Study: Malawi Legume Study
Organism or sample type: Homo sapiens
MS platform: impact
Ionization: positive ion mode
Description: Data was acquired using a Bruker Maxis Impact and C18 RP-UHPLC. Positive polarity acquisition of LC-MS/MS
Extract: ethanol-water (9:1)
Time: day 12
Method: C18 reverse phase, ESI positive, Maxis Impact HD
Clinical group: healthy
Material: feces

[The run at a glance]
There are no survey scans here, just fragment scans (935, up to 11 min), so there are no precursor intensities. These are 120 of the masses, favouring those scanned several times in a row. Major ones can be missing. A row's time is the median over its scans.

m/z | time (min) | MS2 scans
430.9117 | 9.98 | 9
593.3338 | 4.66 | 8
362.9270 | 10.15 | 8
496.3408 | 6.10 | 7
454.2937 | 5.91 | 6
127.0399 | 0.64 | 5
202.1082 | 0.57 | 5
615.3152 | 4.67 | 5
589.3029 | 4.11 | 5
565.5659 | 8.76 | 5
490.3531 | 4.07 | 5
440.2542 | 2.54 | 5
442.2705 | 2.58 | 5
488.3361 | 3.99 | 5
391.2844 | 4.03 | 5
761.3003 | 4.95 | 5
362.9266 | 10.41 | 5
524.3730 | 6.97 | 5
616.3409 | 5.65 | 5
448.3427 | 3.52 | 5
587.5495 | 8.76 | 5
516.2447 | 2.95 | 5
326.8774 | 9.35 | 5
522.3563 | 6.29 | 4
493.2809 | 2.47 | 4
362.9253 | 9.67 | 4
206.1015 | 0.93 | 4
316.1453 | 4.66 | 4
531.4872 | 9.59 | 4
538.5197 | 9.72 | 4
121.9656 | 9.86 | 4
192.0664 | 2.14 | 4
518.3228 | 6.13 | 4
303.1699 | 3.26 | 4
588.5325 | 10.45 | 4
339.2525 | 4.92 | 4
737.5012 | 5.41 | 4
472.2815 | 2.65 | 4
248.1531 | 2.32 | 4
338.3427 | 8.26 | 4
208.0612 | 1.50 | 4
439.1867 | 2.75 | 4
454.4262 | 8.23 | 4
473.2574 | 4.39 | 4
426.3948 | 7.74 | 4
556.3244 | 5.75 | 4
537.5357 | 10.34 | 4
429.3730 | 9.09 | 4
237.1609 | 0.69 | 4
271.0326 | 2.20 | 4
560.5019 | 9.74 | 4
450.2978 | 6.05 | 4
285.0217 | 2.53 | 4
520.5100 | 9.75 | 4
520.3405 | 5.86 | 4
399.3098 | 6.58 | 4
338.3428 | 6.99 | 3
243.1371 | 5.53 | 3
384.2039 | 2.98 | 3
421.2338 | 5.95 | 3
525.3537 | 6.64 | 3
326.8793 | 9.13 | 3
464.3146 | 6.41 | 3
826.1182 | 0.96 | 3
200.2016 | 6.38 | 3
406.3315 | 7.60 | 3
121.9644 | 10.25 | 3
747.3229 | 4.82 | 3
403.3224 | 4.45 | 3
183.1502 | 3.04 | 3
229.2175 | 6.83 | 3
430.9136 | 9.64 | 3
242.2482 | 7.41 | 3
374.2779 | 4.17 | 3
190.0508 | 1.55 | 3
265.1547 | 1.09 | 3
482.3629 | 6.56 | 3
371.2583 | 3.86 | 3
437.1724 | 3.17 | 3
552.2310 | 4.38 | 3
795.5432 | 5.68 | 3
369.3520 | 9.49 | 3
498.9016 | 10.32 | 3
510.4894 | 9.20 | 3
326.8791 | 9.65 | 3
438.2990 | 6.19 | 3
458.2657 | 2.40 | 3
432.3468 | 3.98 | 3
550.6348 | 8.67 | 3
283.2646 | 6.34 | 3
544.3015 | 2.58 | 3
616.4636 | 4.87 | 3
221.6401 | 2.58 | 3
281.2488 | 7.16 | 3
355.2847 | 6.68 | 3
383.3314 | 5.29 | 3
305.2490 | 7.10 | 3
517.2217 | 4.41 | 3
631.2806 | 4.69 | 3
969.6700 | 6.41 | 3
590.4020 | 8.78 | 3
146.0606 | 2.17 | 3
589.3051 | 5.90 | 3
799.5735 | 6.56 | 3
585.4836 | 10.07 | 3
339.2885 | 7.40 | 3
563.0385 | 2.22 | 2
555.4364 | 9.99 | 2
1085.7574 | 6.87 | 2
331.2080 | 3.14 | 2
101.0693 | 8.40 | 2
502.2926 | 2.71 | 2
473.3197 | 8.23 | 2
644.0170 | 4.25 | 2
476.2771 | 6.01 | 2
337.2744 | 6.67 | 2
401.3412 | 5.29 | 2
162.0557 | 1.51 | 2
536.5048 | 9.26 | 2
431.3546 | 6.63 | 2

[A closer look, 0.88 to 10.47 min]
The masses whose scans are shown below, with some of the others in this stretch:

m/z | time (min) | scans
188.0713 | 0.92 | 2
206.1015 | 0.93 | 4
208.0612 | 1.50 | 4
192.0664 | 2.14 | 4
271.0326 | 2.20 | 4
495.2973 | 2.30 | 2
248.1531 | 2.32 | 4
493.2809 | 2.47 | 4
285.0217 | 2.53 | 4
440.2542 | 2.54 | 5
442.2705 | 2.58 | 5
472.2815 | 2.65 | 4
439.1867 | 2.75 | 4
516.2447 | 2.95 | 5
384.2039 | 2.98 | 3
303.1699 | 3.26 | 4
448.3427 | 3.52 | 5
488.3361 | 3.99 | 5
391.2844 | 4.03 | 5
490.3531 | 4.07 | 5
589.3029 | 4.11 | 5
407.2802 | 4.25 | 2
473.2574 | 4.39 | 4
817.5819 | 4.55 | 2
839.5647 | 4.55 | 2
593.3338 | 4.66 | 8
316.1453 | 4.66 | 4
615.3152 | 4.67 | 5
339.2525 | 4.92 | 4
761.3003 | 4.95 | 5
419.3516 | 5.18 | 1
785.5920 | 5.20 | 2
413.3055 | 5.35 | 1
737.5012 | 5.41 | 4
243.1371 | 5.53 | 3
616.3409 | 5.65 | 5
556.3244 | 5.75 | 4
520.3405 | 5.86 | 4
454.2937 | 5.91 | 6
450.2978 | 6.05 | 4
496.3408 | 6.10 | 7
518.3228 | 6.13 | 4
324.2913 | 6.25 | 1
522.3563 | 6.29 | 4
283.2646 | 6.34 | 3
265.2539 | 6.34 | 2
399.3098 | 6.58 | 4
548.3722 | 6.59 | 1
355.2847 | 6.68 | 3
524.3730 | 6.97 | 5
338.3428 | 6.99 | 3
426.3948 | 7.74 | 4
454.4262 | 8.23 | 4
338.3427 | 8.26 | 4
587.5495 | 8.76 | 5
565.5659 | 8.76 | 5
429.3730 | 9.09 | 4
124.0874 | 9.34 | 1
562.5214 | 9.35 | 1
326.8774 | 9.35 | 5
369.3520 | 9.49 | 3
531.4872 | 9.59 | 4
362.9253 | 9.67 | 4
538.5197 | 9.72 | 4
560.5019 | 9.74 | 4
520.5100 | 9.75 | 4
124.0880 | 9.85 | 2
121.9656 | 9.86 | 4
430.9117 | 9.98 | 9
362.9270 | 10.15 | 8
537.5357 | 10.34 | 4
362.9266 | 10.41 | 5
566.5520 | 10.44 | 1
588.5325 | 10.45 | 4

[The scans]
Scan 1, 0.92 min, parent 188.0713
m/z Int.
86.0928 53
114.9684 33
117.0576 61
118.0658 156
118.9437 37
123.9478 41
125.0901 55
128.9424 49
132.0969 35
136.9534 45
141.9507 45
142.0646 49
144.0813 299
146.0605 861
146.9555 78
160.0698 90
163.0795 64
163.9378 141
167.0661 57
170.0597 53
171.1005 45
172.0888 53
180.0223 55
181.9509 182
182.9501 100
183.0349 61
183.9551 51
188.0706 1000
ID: The ion is C11H10NO2+. Confidence 1.00.
Assigned peaks: 188.0706 = C11H10NO2+ (precursor); 170.0597 = C11H8NO+ (loss of H2O); 146.0605 = C9H8NO+ (loss of C2H2O); 144.0813 = C10H10N+ (loss of CO2); 142.0646 = C10H8N+ (loss of CH2O2); 118.0658 = C8H8N+ (loss of C3H2O2)

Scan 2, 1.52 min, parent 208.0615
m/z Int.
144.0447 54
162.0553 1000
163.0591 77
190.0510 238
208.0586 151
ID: Ion C10H10NO4+, likely [M+H]+ of C10H9NO4; structure open. Confidence 0.98.
Assigned peaks: 208.0586 = C10H10NO4+ (precursor); 190.0510 = C10H8NO3+ (loss of H2O); 162.0553 = C9H8NO2+ (loss of CH2O2); 144.0447 = C9H6NO+ (loss of CH2O2 + H2O)
Ranked candidates for C10H9NO4 [M+H]+: 2-(6-hydroxy-2-oxo-1,3-dihydroindol-3-yl)acetic acid, O=C(O)CC1C(=O)Nc2cc(O)ccc21 8%; 2-(7-hydroxy-2-oxo-1,3-dihydroindol-3-yl)acetic acid, O=C(O)CC1C(=O)Nc2c(O)cccc21 7%; 2-(5-hydroxy-2-oxo-1,3-dihydroindol-3-yl)acetic acid, O=C(O)CC1C(=O)Nc2ccc(O)cc21 (in silico) 5%; not listed 80%

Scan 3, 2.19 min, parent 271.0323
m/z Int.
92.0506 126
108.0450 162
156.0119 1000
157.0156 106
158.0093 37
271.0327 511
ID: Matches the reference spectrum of sulfamethizole. Formula C9H10N4O2S2, ion [M+H]+, structure Cc1nnc(NS(=O)(=O)c2ccc(N)cc2)s1.
Assigned peaks: 271.0327 = C9H11N4O2S2+ (precursor); 158.0093 = C6H8NS2+ (loss of C3H3N3O2); 156.0119 = C6H6NO2S+ (piece *S(=O)(=O)c1ccc(N)cc1); 108.0450 = C6H6NO+ (loss of C3H5N3OS2); 92.0506 = C6H6N+ (piece *c1ccc(N)cc1)

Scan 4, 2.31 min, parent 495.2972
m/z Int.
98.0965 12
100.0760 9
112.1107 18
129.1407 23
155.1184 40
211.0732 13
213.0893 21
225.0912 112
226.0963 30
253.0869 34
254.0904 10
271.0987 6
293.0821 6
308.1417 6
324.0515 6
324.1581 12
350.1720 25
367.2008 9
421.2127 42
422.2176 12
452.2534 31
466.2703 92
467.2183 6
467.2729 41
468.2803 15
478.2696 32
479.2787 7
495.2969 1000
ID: Ion C28H39N4O4+, likely [M+H]+ of C28H38N4O4; structure open. Confidence 0.97.
Assigned peaks: 495.2969 = C28H39N4O4+ (precursor); 478.2696 = C28H36N3O4+ (loss of NH3); 466.2703 = C27H36N3O4+ (loss of CH3N); 452.2534 = C26H34N3O4+ (loss of C2H5N); 421.2127 = C25H29N2O4+ (loss of C3H10N2); 367.2008 = C22H27N2O3+ (loss of C6H12N2O); 293.0821 = C18H13O4+; 253.0869 = C16H13O3+; 225.0912 = C15H13O2+; 211.0732 = C9H11N2O4+; 155.1184 = C8H15N2O+; 100.0760 = C5H10NO+; 98.0965 = C6H12N+
Ranked candidates for C28H38N4O4 [M+H]+: O=C1CC2NCCCNCCCCN(CCCN1)C(=O)CCc1ccc(O)c(c1)Oc1ccc2cc1 (in silico) 8%; O=C1CC2NCCCNCCCCN(CCCN1)C(=O)C(Cc1ccc(O)cc1)c1cc2ccc1O (in silico) 3%; not listed 89%

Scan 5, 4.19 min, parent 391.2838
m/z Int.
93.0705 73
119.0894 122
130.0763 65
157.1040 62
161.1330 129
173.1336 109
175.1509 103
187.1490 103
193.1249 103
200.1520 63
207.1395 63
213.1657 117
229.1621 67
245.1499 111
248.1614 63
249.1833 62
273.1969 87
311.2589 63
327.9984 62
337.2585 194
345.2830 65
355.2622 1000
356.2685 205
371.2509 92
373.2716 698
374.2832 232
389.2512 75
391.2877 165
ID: The ion is C24H39O4+. Confidence 1.00. Likely class: Steroids and steroid derivatives.
Assigned peaks: 391.2877 = C24H39O4+ (precursor); 373.2716 = C24H37O3+ (loss of H2O); 355.2622 = C24H35O2+ (loss of 2 H2O); 311.2589 = C19H35O3+ (loss of C5H4O); 249.1833 = C16H25O2+ (loss of C8H14O2); 207.1395 = C13H19O2+ (loss of C11H20O2); 187.1490 = C14H19+; 173.1336 = C13H17+; 161.1330 = C12H17+; 93.0705 = C7H9+

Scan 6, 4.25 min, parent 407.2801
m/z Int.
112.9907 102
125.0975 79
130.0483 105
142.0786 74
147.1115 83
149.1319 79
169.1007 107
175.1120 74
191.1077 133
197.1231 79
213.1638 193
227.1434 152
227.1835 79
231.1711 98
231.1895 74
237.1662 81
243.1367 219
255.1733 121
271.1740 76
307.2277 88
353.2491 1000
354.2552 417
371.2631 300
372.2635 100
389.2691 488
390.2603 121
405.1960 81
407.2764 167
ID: The ion is C24H39O5+. Confidence 1.00.
Assigned peaks: 407.2764 = C24H39O5+ (precursor); 389.2691 = C24H37O4+ (loss of H2O); 353.2491 = C24H33O2+ (loss of 3 H2O); 307.2277 = C19H31O3+ (loss of C5H8O2); 213.1638 = C16H21+ (loss of C8H18O5); 191.1077 = C12H15O2+; 175.1120 = C12H15O+; 169.1007 = C13H13+; 149.1319 = C11H17+; 125.0975 = C8H13O+

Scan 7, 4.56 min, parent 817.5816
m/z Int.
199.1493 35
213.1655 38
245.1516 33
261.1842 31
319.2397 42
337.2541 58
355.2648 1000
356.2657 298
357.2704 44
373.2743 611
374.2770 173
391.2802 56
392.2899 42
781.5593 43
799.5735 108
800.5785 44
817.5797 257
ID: The ion is C48H81O10+. Confidence 1.00.
Assigned peaks: 817.5797 = C48H81O10+ (precursor); 799.5735 = C48H79O9+ (loss of H2O); 781.5593 = C48H77O8+ (loss of 2 H2O); 373.2743 = C24H37O3+; 355.2648 = C24H35O2+; 337.2541 = C24H33O+; 319.2397 = C24H31+

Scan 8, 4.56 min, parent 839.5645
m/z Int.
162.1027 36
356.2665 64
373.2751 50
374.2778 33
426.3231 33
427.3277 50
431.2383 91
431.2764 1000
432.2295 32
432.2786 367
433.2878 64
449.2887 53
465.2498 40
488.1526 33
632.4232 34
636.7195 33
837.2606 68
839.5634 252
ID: The ion is C48H80NaO10+. Confidence 1.00.
Assigned peaks: 839.5634 = C48H80NaO10+ (precursor); 373.2751 = C24H37O3+

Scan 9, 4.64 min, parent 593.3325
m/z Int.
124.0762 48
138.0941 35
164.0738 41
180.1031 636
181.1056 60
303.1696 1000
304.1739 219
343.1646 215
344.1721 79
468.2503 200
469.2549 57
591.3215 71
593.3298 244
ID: Ion C33H45N4O6+, likely [M+H]+ of C33H44N4O6; structure open. Confidence 0.98. Likely class: Tetrapyrroles and derivatives.
Assigned peaks: 593.3298 = C33H45N4O6+ (precursor); 343.1646 = C19H23N2O4+; 303.1696 = C17H23N2O3+; 180.1031 = C10H14NO2+; 124.0762 = C7H10NO+
Ranked candidates for C33H44N4O6 [M+H]+: Urobilinogen, CCC1=C(C)C(Cc2[nH]c(Cc3[nH]c(CC4NC(=O)C(C)=C4CC)c(C)c3CCC(=O)O)c(CCC(=O)O)c2C)NC1=O 47%; CCC1=C(C)C(Cc2[nH]c(Cc3[nH]c(CC4NC(=O)C(CC)=C4C)c(C)c3CCC(=O)O)c(CCC(=O)O)c2C)NC1=O 14%; not listed 39%

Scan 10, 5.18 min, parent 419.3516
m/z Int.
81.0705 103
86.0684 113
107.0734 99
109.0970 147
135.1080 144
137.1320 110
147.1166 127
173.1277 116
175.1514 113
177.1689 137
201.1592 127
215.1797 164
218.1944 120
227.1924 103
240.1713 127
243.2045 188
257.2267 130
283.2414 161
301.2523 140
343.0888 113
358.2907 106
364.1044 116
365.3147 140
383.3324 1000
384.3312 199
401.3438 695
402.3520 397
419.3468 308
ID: The ion is C27H47O3+. Confidence 0.94.
Assigned peaks: 401.3438 = C27H45O2+ (loss of H2O); 383.3324 = C27H43O+ (loss of 2 H2O); 301.2523 = C21H33O+ (loss of C6H14O2); 257.2267 = C19H29+ (loss of C8H18O3); 215.1797 = C16H23+; 147.1166 = C11H15+; 137.1320 = C10H17+; 81.0705 = C6H9+

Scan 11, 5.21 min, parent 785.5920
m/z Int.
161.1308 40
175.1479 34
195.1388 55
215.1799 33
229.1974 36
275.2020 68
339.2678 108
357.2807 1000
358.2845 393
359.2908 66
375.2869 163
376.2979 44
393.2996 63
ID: The ion is C48H81O8+. Confidence 1.00.
Assigned peaks: 393.2996 = C24H41O4+; 375.2869 = C24H39O3+; 357.2807 = C24H37O2+; 339.2678 = C24H35O+; 275.2020 = C18H27O2+; 195.1388 = C12H19O2+

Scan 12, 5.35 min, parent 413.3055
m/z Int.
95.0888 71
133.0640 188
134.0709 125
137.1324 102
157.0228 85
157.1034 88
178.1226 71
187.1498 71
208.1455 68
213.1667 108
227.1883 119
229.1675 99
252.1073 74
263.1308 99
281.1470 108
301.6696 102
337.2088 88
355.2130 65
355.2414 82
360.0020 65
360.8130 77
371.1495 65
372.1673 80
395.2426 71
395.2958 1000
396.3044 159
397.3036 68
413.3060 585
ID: The ion is C27H41O3+. Confidence 0.96.
Assigned peaks: 413.3060 = C27H41O3+ (precursor); 395.2958 = C27H39O2+ (loss of H2O); 137.1324 = C10H17+; 133.0640 = C9H9O+

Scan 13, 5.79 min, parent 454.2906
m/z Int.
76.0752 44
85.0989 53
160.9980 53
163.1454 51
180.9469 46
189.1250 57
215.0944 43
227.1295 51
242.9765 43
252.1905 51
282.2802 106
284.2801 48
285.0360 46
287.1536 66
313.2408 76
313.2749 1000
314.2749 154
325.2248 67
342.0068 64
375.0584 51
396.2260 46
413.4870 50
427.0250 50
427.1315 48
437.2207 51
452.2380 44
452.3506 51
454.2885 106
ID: lysophosphatidylethanolamine; LPE 16:0; C21H44NO7P; [M+H]+.
Assigned peaks: 454.2885 = C21H45NO7P+ (precursor); 313.2749 = C19H37O3+ (loss of C2H8NO4P); 282.2802 = C18H36NO+ (loss of C3H9O6P); 227.1295 = C12H19O4+; 76.0752 = C3H10NO+

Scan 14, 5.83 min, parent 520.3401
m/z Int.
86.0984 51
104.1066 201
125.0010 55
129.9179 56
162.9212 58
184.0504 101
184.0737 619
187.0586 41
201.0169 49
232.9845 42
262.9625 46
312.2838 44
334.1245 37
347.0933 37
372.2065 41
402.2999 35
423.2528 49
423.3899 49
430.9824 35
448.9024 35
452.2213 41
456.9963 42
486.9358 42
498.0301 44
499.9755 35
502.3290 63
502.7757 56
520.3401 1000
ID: [M+H]+ of LPC 18:2, C26H50NO7P (rule-based lipid annotation).
Assigned peaks: 520.3401 = C26H51NO7P+ (precursor); 502.3290 = C26H49NO6P+ (loss of H2O); 423.2528 = C20H40O7P+ (loss of C6H11N); 402.2999 = C25H40NO3+; 184.0737 = C5H15NO4P+; 125.0010 = C2H6O4P+; 104.1066 = C5H14NO+

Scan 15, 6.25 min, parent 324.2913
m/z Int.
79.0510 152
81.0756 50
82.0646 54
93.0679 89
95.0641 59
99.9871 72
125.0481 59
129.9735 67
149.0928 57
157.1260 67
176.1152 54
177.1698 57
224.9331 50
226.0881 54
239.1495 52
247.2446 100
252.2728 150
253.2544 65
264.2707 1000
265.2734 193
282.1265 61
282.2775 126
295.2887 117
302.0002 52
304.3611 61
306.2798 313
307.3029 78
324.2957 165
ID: The ion is C20H38NO2+. Confidence 0.99.
Assigned peaks: 306.2798 = C20H36NO+ (loss of H2O); 282.2775 = C18H36NO+ (loss of C2H2O); 264.2707 = C18H34N+ (loss of C2H4O2); 253.2544 = C17H33O+ (loss of C3H5NO); 82.0646 = C5H8N+

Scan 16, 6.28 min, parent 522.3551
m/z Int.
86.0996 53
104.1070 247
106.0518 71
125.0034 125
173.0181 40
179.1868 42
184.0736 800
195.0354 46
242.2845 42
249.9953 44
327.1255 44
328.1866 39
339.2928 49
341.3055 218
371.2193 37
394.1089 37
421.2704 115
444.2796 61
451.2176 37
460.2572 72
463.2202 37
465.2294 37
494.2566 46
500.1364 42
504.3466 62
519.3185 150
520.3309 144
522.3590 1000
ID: LPC 18:1, C26H52NO7P, [M+H]+; lysophosphatidylcholine by its class-specific fragments.
Assigned peaks: 522.3590 = C26H53NO7P+ (precursor); 504.3466 = C26H51NO6P+ (loss of H2O); 421.2704 = C21H42O6P+ (loss of C5H11NO); 371.2193 = C16H36O7P+ (loss of C10H17N); 341.3055 = C21H41O3+ (loss of C5H12NO4P); 328.1866 = C13H31NO6P+ (loss of C13H22O); 242.2845 = C16H36N+; 184.0736 = C5H15NO4P+; 104.1070 = C5H14NO+

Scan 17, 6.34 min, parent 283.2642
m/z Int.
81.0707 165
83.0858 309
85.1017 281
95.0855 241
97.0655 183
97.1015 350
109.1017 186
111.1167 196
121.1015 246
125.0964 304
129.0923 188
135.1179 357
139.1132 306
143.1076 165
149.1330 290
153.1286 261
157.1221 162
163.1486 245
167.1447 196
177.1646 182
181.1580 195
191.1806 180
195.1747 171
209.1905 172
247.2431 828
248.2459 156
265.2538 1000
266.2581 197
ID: The ion is C18H35O2+. Confidence 1.00.
Assigned peaks: 265.2538 = C18H33O+ (loss of H2O); 247.2431 = C18H31+ (loss of 2 H2O); 209.1905 = C14H25O+ (loss of C4H10O); 195.1747 = C13H23O+ (loss of C5H12O); 181.1580 = C12H21O+ (loss of C6H14O); 157.1221 = C9H17O2+ (loss of C9H18); 153.1286 = C10H17O+ (loss of C8H18O); 149.1330 = C11H17+; 143.1076 = C8H15O2+ (loss of C10H20); 135.1179 = C10H15+; 129.0923 = C7H13O2+ (loss of C11H22); 125.0964 = C8H13O+ (loss of C10H22O); 121.1015 = C9H13+; 111.1167 = C8H15+ (loss of C10H20O2); 109.1017 = C8H13+ (loss of C10H22O2); 97.1015 = C7H13+ (loss of C11H22O2); 97.0655 = C6H9O+ (loss of C12H26O); 95.0855 = C7H11+ (loss of C11H24O2); 85.1017 = C6H13+ (loss of C12H22O2); 83.0858 = C6H11+; 81.0707 = C6H9+

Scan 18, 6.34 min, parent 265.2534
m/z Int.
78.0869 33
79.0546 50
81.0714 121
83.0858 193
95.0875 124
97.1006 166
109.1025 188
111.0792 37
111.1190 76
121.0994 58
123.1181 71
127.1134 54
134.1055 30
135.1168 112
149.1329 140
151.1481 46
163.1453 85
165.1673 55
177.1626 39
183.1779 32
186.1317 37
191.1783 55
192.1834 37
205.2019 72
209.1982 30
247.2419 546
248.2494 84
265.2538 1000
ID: The ion is C18H33O+. Confidence 1.00.
Assigned peaks: 265.2538 = C18H33O+ (precursor); 247.2419 = C18H31+ (loss of H2O); 191.1783 = C14H23+ (loss of C4H10O); 177.1626 = C13H21+ (loss of C5H12O); 151.1481 = C11H19+ (loss of C7H14O); 149.1329 = C11H17+ (loss of C7H16O); 135.1168 = C10H15+ (loss of C8H18O); 123.1181 = C9H15+ (loss of C9H18O); 111.0792 = C7H11O+ (loss of C11H22); 109.1025 = C8H13+ (loss of C10H20O); 97.1006 = C7H13+ (loss of C11H20O); 83.0858 = C6H11+ (loss of C12H22O); 79.0546 = C6H7+ (loss of C12H26O)

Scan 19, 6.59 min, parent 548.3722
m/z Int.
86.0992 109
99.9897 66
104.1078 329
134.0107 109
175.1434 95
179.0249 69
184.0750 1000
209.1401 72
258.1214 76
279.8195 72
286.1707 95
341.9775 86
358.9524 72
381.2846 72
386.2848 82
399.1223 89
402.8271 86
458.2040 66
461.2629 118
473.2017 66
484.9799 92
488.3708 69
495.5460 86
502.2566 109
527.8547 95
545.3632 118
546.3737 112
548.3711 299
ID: Level 3: LPC 20:2 | C28H54NO7P | [M+H]+.
Assigned peaks: 548.3711 = C28H55NO7P+ (precursor); 461.2629 = C23H42O7P+ (loss of C5H13N); 386.2848 = C21H41NO3P+ (loss of C7H14O4); 184.0750 = C12H10NO+; 104.1078 = C5H14NO+

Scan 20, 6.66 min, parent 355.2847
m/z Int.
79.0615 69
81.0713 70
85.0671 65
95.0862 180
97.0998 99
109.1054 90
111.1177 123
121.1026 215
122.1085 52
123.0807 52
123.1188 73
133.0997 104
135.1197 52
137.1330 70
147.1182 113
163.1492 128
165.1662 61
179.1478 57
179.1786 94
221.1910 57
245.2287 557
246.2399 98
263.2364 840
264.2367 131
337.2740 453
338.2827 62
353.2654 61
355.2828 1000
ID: Ion C21H39O4+, likely [M+H]+ of C21H38O4; structure open. Confidence 0.93. Likely class: Fatty Acyls.
Assigned peaks: 355.2828 = C21H39O4+ (precursor); 337.2740 = C21H37O3+ (loss of H2O); 263.2364 = C18H31O+ (loss of C3H8O3); 221.1910 = C15H25O+ (loss of C6H14O3); 179.1786 = C13H23+ (loss of C8H16O4); 163.1492 = C12H19+ (loss of C9H20O4); 147.1182 = C11H15+; 137.1330 = C10H17+; 123.0807 = C8H11O+; 111.1177 = C8H15+; 95.0862 = C7H11+

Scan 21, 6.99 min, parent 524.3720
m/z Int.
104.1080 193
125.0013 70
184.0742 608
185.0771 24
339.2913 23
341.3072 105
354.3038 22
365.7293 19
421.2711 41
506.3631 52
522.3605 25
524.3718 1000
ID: lysophosphatidylcholine; LPC 18:0; C26H54NO7P; [M+H]+.
Assigned peaks: 524.3718 = C26H55NO7P+ (precursor); 506.3631 = C26H53NO6P+ (loss of H2O); 421.2711 = C21H42O6P+ (loss of C5H13NO); 341.3072 = C21H41O3+ (loss of C5H14NO4P); 184.0742 = C5H15NO4P+; 104.1080 = C5H14NO+

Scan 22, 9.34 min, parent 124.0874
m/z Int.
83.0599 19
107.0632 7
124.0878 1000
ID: The ion is C6H10N3+. Confidence 1.00.
Assigned peaks: 124.0878 = C6H10N3+ (precursor); 83.0599 = C4H7N2+ (loss of C2H3N)

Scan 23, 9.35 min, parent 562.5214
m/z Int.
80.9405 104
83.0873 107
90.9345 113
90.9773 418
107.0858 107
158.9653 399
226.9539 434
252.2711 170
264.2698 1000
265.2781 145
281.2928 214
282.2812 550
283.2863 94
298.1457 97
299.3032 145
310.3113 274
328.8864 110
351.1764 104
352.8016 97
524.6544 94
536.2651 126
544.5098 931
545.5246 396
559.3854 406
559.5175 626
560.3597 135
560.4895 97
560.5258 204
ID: Fragments are those of a ceramide. Mass fits Cer 18:1;O2/18:2, C36H67NO3, as [M+H]+.
Assigned peaks: 544.5098 = C36H66NO2+ (loss of H2O); 310.3113 = C20H40NO+; 282.2812 = C18H36NO+; 264.2698 = C18H34N+; 107.0858 = C8H11+

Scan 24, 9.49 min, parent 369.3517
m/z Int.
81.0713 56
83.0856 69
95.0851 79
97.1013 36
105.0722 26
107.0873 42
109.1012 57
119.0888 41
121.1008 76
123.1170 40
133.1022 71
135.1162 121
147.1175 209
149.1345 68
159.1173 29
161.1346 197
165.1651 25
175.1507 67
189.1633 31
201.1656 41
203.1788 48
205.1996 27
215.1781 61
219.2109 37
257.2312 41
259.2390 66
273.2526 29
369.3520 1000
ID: The ion is C27H45+. Confidence 1.00. Likely class: Steroids and steroid derivatives.
Assigned peaks: 369.3520 = C27H45+ (precursor); 219.2109 = C16H27+ (loss of C11H18); 215.1781 = C16H23+ (loss of C11H22); 203.1788 = C15H23+ (loss of C12H22); 189.1633 = C14H21+ (loss of C13H24); 165.1651 = C12H21+; 159.1173 = C12H15+; 147.1175 = C11H15+; 135.1162 = C10H15+; 133.1022 = C10H13+; 123.1170 = C9H15+; 121.1008 = C9H13+; 109.1012 = C8H13+; 97.1013 = C7H13+; 95.0851 = C7H11+; 83.0856 = C6H11+
Ranked candidates: CC(C)CCCC(C)C1CCC2C3C=CC4=CCCCC4(C)C3CCC12C as [M+H]+ 7%; CCC(CC)CCC(C)C1CCC2C1CCC1C2CC=C2CC(O)CCC21C as [M+H-H2O]+ 4%; CC(C)CCCC(C)C1CCC2C3C(O)CC4=CCCCC4(C)C3CCC12C as [M+H-H2O]+ 4%; not listed 85%

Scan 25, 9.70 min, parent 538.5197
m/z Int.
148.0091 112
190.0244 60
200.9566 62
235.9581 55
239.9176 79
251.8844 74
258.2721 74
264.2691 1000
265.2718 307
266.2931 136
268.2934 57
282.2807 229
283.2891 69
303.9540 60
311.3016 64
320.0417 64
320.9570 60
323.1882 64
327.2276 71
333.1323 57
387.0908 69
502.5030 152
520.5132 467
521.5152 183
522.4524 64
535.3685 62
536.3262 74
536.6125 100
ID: The fragments point to ceramide: Cer 18:1;O2/16:0, C34H67NO3, [M+H]+.
Assigned peaks: 520.5132 = C34H66NO2+ (loss of H2O); 282.2807 = C18H36NO+; 264.2691 = C18H34N+

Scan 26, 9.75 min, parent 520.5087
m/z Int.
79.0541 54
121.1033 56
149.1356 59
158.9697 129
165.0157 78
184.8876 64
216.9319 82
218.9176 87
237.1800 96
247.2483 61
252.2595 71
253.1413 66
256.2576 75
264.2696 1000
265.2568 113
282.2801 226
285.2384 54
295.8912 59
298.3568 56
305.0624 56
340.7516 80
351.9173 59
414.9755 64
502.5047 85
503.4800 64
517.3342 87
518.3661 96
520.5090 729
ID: Appears at about the same time as scan 25, and together they fit one molecule, C34H67NO3, as [M+H]+ there and [M+H-H2O]+ here. The ion is then C34H66NO2+.
Assigned peaks: 520.5090 = C34H66NO2+ (precursor); 503.4800 = C34H63O2+ (loss of NH3); 282.2801 = C18H36NO+; 264.2696 = C18H34N+; 79.0541 = C6H7+

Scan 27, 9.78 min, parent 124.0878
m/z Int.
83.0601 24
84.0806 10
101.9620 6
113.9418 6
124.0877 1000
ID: The ion is C6H10N3+. Confidence 0.92.
Assigned peaks: 124.0877 = C6H10N3+ (precursor); 84.0806 = C5H10N+ (loss of CN2); 83.0601 = C4H7N2+ (loss of C2H3N)

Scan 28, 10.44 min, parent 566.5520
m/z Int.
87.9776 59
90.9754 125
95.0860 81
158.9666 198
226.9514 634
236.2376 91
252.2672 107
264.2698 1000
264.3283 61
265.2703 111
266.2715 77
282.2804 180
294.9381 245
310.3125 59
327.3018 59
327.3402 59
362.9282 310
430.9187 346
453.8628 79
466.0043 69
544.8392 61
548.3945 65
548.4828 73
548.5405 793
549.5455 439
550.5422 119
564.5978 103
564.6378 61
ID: Cer 18:1;O2/18:0, C36H71NO3, [M+H]+; ceramide by its class-specific fragments.
Assigned peaks: 548.5405 = C36H70NO2+ (loss of H2O); 310.3125 = C20H40NO+; 282.2804 = C18H36NO+; 264.2698 = C18H34N+; 252.2672 = C17H34N+; 236.2376 = C16H30N+; 95.0860 = C7H11+

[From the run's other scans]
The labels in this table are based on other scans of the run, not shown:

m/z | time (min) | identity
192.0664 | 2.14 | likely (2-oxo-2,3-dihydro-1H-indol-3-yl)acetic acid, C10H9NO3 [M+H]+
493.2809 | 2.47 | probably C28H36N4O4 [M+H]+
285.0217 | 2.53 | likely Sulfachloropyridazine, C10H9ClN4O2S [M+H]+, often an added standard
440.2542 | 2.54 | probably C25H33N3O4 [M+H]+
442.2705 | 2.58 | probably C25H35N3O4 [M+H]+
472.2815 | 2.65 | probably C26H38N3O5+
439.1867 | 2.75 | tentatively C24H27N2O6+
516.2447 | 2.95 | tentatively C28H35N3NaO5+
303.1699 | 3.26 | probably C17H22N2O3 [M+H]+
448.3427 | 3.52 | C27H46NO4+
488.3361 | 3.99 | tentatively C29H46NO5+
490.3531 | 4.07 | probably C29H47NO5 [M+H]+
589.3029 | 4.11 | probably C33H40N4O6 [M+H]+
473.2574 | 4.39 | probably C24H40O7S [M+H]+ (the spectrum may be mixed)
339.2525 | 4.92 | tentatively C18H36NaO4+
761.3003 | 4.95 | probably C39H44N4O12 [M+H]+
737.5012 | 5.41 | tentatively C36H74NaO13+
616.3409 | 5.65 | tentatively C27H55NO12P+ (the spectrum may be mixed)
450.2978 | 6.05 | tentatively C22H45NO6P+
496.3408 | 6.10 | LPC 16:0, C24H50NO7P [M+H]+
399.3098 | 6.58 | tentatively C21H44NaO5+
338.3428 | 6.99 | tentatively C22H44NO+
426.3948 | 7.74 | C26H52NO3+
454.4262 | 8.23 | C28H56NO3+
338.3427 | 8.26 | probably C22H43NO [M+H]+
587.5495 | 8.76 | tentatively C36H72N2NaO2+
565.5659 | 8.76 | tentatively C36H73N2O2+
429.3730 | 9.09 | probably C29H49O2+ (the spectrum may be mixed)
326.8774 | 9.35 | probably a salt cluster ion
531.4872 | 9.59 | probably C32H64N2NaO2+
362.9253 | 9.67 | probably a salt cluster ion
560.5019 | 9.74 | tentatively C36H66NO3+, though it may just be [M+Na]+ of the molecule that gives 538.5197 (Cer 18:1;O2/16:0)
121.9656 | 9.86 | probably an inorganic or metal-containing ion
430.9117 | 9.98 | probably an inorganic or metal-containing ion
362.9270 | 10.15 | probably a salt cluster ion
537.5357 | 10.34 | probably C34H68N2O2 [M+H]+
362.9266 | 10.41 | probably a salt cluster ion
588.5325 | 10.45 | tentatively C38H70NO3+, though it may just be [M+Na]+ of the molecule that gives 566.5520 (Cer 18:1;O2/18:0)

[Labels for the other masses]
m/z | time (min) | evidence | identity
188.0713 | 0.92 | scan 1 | C11H10NO2+
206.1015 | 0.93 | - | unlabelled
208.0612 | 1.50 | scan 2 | probably C10H9NO4 [M+H]+
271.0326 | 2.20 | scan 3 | putatively sulfamethizole, C9H10N4O2S2 [M+H]+, often an added standard
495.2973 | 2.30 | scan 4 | probably C28H38N4O4 [M+H]+
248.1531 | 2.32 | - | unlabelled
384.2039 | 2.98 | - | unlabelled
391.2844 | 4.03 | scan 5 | C24H39O4+
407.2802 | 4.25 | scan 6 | C24H39O5+
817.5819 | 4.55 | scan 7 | C48H81O10+
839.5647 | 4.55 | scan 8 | C48H80NaO10+
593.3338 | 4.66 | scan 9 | probably C33H44N4O6 [M+H]+
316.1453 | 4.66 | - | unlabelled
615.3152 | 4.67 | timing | probably [M+Na]+ of the molecule that gives 593.3338 (C33H44N4O6)
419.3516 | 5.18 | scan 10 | C27H47O3+
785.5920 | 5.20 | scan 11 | C48H81O8+
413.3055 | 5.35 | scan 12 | C27H41O3+
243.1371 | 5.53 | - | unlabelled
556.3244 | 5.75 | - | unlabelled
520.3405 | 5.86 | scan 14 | LPC 18:2, C26H50NO7P [M+H]+
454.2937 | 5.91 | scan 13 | LPE 16:0, C21H44NO7P [M+H]+
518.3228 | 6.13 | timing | probably [M+Na]+ of the molecule that gives 496.3408 (LPC 16:0)
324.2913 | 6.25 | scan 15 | C20H38NO2+
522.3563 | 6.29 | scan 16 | LPC 18:1, C26H52NO7P [M+H]+
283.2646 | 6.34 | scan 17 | C18H35O2+
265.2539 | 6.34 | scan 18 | C18H33O+
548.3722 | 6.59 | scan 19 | LPC 20:2, C28H54NO7P [M+H]+
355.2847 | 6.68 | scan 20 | probably C21H38O4 [M+H]+
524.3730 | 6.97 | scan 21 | LPC 18:0, C26H54NO7P [M+H]+
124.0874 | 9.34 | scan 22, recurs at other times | C6H10N3+ (perhaps background, or a peak's tail)
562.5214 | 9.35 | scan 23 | Cer 18:1;O2/18:2, C36H67NO3 [M+H]+
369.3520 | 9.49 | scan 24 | C27H45+
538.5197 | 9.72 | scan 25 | Cer 18:1;O2/16:0, C34H67NO3 [M+H]+
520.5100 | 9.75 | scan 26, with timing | probably [M+H-H2O]+ of the molecule that gives 538.5197 (Cer 18:1;O2/16:0)
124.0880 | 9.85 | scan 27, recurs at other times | C6H10N3+ (perhaps background, or a peak's tail)
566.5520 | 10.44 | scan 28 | Cer 18:1;O2/18:0, C36H71NO3 [M+H]+

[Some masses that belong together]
- At 4.66 min, 2 masses probably come from one molecule, C33H44N4O6: 593.3338 [M+H]+ and 615.3152 [M+Na]+.
- At 6.10 min, 2 masses probably come from one molecule, LPC 16:0 (C24H50NO7P): 496.3408 [M+H]+ and 518.3228 [M+Na]+.
- At 9.72 min, 2 masses probably come from one molecule, Cer 18:1;O2/16:0 (C34H67NO3): 538.5197 [M+H]+ and 520.5100 [M+H-H2O]+.